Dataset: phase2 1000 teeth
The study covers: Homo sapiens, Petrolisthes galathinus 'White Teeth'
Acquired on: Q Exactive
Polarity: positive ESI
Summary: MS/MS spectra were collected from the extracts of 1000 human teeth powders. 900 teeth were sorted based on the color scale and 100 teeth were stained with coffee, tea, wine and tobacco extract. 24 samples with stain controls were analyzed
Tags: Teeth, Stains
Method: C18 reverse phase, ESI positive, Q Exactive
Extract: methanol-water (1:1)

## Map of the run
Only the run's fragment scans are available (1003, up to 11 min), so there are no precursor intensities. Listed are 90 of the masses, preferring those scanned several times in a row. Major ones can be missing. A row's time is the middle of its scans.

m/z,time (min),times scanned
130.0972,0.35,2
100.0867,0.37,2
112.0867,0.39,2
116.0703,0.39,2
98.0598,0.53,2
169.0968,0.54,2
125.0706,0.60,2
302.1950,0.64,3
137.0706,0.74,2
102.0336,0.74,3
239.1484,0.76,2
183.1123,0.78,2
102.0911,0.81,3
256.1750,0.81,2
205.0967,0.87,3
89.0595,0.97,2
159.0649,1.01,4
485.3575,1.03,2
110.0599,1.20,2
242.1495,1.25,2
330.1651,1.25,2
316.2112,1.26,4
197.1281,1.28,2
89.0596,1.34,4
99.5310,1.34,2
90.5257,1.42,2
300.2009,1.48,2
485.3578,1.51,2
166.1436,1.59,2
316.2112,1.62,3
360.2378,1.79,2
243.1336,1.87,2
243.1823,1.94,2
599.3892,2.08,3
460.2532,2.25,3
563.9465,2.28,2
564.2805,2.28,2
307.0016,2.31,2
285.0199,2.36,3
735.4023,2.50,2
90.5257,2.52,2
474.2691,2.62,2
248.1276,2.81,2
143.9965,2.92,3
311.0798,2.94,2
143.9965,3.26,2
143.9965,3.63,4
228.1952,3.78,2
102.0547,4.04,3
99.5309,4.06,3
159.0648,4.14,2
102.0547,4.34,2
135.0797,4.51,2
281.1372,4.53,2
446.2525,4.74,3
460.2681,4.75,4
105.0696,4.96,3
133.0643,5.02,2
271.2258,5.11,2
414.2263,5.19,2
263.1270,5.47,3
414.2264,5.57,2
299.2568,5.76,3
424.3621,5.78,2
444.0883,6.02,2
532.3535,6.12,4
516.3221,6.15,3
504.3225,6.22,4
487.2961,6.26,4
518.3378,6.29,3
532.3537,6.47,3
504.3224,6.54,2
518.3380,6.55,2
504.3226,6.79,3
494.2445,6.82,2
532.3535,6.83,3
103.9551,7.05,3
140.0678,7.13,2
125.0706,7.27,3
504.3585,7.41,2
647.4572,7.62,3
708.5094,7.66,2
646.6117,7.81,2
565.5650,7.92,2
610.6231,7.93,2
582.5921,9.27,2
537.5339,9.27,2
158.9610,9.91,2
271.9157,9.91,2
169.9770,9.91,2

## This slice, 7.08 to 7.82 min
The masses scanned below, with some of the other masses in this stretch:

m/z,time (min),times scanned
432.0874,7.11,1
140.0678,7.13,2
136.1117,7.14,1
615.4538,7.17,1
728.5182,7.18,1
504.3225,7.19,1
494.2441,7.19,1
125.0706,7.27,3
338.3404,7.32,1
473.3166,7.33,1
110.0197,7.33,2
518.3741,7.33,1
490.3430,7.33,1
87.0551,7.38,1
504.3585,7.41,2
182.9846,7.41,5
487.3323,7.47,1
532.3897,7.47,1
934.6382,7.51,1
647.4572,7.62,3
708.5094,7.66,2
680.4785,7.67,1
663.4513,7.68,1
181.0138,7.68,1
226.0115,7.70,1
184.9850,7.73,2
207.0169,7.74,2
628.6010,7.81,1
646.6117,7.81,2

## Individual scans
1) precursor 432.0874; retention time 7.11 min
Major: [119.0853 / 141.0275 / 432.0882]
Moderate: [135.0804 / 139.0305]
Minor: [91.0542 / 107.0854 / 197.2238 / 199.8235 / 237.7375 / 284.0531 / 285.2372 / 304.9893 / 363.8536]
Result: Small ions: 135.0804 C9H11O+, 119.0853 C9H11+, 107.0854 C8H11+. No formula scored well. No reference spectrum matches.

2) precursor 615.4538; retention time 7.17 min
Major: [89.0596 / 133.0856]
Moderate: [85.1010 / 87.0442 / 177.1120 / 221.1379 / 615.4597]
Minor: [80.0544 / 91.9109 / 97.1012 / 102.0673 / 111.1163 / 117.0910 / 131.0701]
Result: Small ions: 133.0856 C6H13O3+, 97.1012 C7H13+, 89.0596 C4H9O2+, 87.0442 C4H7O2+, 85.1010 C6H13+. Ranked ion formulas (unconfirmed): C33H63N2O8+, score 0.16. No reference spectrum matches.

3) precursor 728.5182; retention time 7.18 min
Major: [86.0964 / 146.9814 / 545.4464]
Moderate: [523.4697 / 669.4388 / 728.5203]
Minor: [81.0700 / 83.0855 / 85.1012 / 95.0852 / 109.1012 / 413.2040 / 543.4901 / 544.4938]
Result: Assigned ions: 146.9814 C2H5NaO4P+, 109.1012 C8H13+, 86.0964 C5H12N+, 81.0700 C6H9+. C38H76NNaO8P+; most likely C38H76NO8P as [M+Na]+. No structure assigned.

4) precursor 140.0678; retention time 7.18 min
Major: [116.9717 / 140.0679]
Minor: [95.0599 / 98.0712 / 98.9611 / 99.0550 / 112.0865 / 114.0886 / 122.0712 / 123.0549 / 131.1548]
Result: Reads as inorganic or metal-containing ion. This scan alone may not settle the call.

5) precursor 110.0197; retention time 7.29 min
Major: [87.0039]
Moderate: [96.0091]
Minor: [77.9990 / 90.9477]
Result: Reads as inorganic or metal-containing ion.

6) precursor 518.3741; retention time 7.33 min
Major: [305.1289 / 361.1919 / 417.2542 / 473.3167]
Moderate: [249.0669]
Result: Losses from the precursor: C2H7N to 473.3167. Ranked ion formulas (unconfirmed): C31H53NO3P+, score 0.22. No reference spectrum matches.

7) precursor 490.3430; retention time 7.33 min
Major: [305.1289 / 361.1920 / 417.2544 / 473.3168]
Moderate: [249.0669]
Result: Losses from the precursor: NH3 to 473.3168. Peaks explained: 473.3168 C29H46O3P+, 417.2544 C25H38O3P+, 361.1920 C21H30O3P+, 305.1289 C17H22O3P+. Tentative composition C29H49NO3P+.

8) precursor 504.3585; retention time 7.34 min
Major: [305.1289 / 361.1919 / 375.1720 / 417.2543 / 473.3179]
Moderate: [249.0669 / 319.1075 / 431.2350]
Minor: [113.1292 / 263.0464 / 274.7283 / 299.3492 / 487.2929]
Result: Losses from the precursor: CH5N to 473.3179. Tentative composition C30H51NO3P+. Another ion of the same compound would help confirm this.

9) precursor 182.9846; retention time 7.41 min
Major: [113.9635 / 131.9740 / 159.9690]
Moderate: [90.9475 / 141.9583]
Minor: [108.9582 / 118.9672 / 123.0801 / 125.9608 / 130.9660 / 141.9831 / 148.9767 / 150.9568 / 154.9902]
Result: Reads as inorganic or metal-containing ion.

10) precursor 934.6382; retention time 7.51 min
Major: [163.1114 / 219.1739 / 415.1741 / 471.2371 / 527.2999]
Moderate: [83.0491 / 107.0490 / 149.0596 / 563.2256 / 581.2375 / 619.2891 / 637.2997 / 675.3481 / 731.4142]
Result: Peaks explained: 527.2999 C31H43O7+, 471.2371 C27H35O7+, 415.1741 C23H27O7+, 219.1739 C15H23O+, 163.1114 C11H15O+, 83.0491 C5H7O+. [M+NH4]+ of C56H84O10, probably CC(C)(C)c1cc(CCC(=O)OCC(CO)(COC(=O)CCc2cc(C(C)(C)C)c(O)c(C(C)(C)C)c2)COC(=O)CCc2cc(C(C)(C)C)c(O)c(C(C)(C)C)c2)cc(C(C)(C)C)c1O.
Candidates for C56H84O10 [M+NH4]+, with the chance of each: CC(C)(C)c1cc(CCC(=O)OCC(CO)(COC(=O)CCc2cc(C(C)(C)C)c(O)c(C(C)(C)C)c2)COC(=O)CCc2cc(C(C)(C)C)c(O)c(C(C)(C)C)c2)cc(C(C)(C)C)c1O: 74%; something else: 26%

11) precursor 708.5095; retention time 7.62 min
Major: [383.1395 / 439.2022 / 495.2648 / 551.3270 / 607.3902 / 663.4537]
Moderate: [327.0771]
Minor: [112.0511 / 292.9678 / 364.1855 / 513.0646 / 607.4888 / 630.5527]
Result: Losses from the precursor: C2H7N to 663.4537. Ranked ion formulas (unconfirmed): C44H71NO4P+, score 0.20. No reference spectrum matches.

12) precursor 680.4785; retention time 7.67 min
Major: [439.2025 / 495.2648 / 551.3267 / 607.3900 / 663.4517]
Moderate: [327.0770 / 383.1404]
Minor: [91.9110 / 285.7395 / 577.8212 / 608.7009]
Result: Losses from the precursor: NH3 to 663.4517. Fragment formulas: 607.3900 C38H56O4P+, 495.2648 C30H40O4P+. [M+NH4]+ of C42H63O4P, probably Tris(2,4-di-tert-butylphenyl)phosphate, CC(C)(C)c1ccc(OP(=O)(Oc2ccc(C(C)(C)C)cc2C(C)(C)C)Oc2ccc(C(C)(C)C)cc2C(C)(C)C)c(C(C)(C)C)c1.
Candidates for C42H63O4P [M+NH4]+, with the chance of each: Tris(2,4-di-tert-butylphenyl)phosphate, CC(C)(C)c1ccc(OP(=O)(Oc2ccc(C(C)(C)C)cc2C(C)(C)C)Oc2ccc(C(C)(C)C)cc2C(C)(C)C)c(C(C)(C)C)c1: 84%; something else: 16%

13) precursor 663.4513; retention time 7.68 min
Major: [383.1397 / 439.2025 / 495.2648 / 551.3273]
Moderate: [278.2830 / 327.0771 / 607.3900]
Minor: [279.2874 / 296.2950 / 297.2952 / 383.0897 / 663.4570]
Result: Comes out with scan 12, and the two masses fit one molecule, C42H63O4P, as [M+NH4]+ there and [M+H]+ here. Fragment formulas: 551.3273 C34H48O4P+, 495.2648 C30H40O4P+, 439.2025 C26H32O4P+. C42H63O4P, seen as [M+H]+. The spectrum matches Tris(2,4-di-tert-butylphenyl)phosphate, CC(C)(C)c1ccc(OP(=O)(Oc2ccc(C(C)(C)C)cc2C(C)(C)C)Oc2ccc(C(C)(C)C)cc2C(C)(C)C)c(C(C)(C)C)c1 (MSI level 2).

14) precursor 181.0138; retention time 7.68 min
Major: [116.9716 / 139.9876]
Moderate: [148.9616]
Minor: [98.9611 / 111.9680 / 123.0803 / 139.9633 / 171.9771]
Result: Reads as inorganic or metal-containing ion.

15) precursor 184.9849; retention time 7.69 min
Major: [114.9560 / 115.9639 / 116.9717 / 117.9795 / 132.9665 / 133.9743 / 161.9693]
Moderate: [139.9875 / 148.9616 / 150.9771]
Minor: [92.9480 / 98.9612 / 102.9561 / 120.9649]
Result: Reads as inorganic or metal-containing ion.

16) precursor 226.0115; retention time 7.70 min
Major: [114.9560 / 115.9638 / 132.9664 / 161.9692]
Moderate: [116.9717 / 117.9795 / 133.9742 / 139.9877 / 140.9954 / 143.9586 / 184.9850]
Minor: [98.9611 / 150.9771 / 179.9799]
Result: Reads as inorganic or metal-containing ion.

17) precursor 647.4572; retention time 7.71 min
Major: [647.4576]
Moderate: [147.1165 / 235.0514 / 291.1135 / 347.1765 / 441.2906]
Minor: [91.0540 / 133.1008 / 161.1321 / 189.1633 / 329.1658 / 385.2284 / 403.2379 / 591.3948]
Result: Losses from the precursor: C4H8 to 591.3948. Fragment formulas: 347.1765 C20H28O3P+, 291.1135 C16H20O3P+, 235.0514 C12H12O3P+, 147.1165 C11H15+. [M+H]+ of C42H63O3P; best candidate, uncertain: Irgafos 168, CC(C)(C)c1ccc(OP(Oc2ccc(C(C)(C)C)cc2C(C)(C)C)Oc2ccc(C(C)(C)C)cc2C(C)(C)C)c(C(C)(C)C)c1.
Candidates for C42H63O3P [M+H]+, with the chance of each: Irgafos 168, CC(C)(C)c1ccc(OP(Oc2ccc(C(C)(C)C)cc2C(C)(C)C)Oc2ccc(C(C)(C)C)cc2C(C)(C)C)c(C(C)(C)C)c1: 62%; tris(3,5-ditert-butylphenyl) phosphite, CC(C)(C)c1cc(OP(Oc2cc(C(C)(C)C)cc(C(C)(C)C)c2)Oc2cc(C(C)(C)C)cc(C(C)(C)C)c2)cc(C(C)(C)C)c1: 4%; something else: 34%

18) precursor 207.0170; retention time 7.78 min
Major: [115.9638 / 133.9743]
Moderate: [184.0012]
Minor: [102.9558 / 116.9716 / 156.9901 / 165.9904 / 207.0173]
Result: Reads as inorganic or metal-containing ion. This scan alone may not settle the call.

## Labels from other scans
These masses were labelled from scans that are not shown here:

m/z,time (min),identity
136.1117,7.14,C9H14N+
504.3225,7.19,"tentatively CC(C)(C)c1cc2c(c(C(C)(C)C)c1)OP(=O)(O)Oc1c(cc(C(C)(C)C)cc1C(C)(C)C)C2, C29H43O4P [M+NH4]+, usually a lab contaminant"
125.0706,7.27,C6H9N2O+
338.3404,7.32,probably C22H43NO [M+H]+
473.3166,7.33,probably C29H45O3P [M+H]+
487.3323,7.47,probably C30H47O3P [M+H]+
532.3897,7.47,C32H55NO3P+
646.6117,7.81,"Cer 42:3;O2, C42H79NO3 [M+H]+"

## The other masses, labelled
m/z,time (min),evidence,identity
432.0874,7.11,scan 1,unlabelled
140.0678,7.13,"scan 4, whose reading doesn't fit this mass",unlabelled
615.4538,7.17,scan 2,unlabelled
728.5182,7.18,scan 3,probably C38H76NO8P [M+Na]+
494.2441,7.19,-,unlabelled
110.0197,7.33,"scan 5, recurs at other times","probably an inorganic or metal-containing ion (perhaps background, or a peak's tail)"
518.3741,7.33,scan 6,unlabelled
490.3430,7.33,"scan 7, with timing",probably [M+NH4]+ of the molecule that gives 473.3166 (C29H45O3P)
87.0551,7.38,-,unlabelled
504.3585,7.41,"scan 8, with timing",probably [M+NH4]+ of the molecule that gives 487.3323 (C30H47O3P)
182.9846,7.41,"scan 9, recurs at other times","probably an inorganic or metal-containing ion (perhaps background, or a peak's tail)"
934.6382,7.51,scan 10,"likely CC(C)(C)c1cc(CCC(=O)OCC(CO)(COC(=O)CCc2cc(C(C)(C)C)c(O)c(C(C)(C)C)c2)COC(=O)CCc2cc(C(C)(C)C)c(O)c(C(C)(C)C)c2)cc(C(C)(C)C)c1O, C56H84O10 [M+NH4]+, usually a lab contaminant"
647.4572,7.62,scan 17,"tentatively Irgafos 168, C42H63O3P [M+H]+, usually a lab contaminant"
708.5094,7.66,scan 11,unlabelled
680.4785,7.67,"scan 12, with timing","probably [M+NH4]+ of the molecule that gives 663.4513 (putatively Tris(2,4-di-tert-butylphenyl)phosphate), usually a lab contaminant"
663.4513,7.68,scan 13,"putatively Tris(2,4-di-tert-butylphenyl)phosphate, C42H63O4P [M+H]+, usually a lab contaminant"
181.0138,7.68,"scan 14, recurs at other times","probably an inorganic or metal-containing ion (perhaps background, or a peak's tail)"
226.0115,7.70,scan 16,probably an inorganic or metal-containing ion
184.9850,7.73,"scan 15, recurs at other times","probably an inorganic or metal-containing ion (perhaps background, or a peak's tail)"
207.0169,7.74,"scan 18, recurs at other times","probably an inorganic or metal-containing ion (perhaps background, or a peak's tail)"
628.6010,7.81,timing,probably [M+H-H2O]+ of the molecule that gives 646.6117 (Cer 42:3;O2)

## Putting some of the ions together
- At 7.33 min, 2 masses probably come from one molecule, C29H45O3P: 473.3166 [M+H]+ and 490.3430 [M+NH4]+.
- At 7.47 min, 2 masses probably come from one molecule, C30H47O3P: 487.3323 [M+H]+ and 504.3585 [M+NH4]+.
- At 7.68 min, 2 masses probably come from one molecule, putatively Tris(2,4-di-tert-butylphenyl)phosphate (C42H63O4P), usually a lab contaminant: 663.4513 [M+H]+ and 680.4785 [M+NH4]+.
- At 7.81 min, 2 masses probably come from one molecule, Cer 42:3;O2 (C42H79NO3): 646.6117 [M+H]+ and 628.6010 [M+H-H2O]+.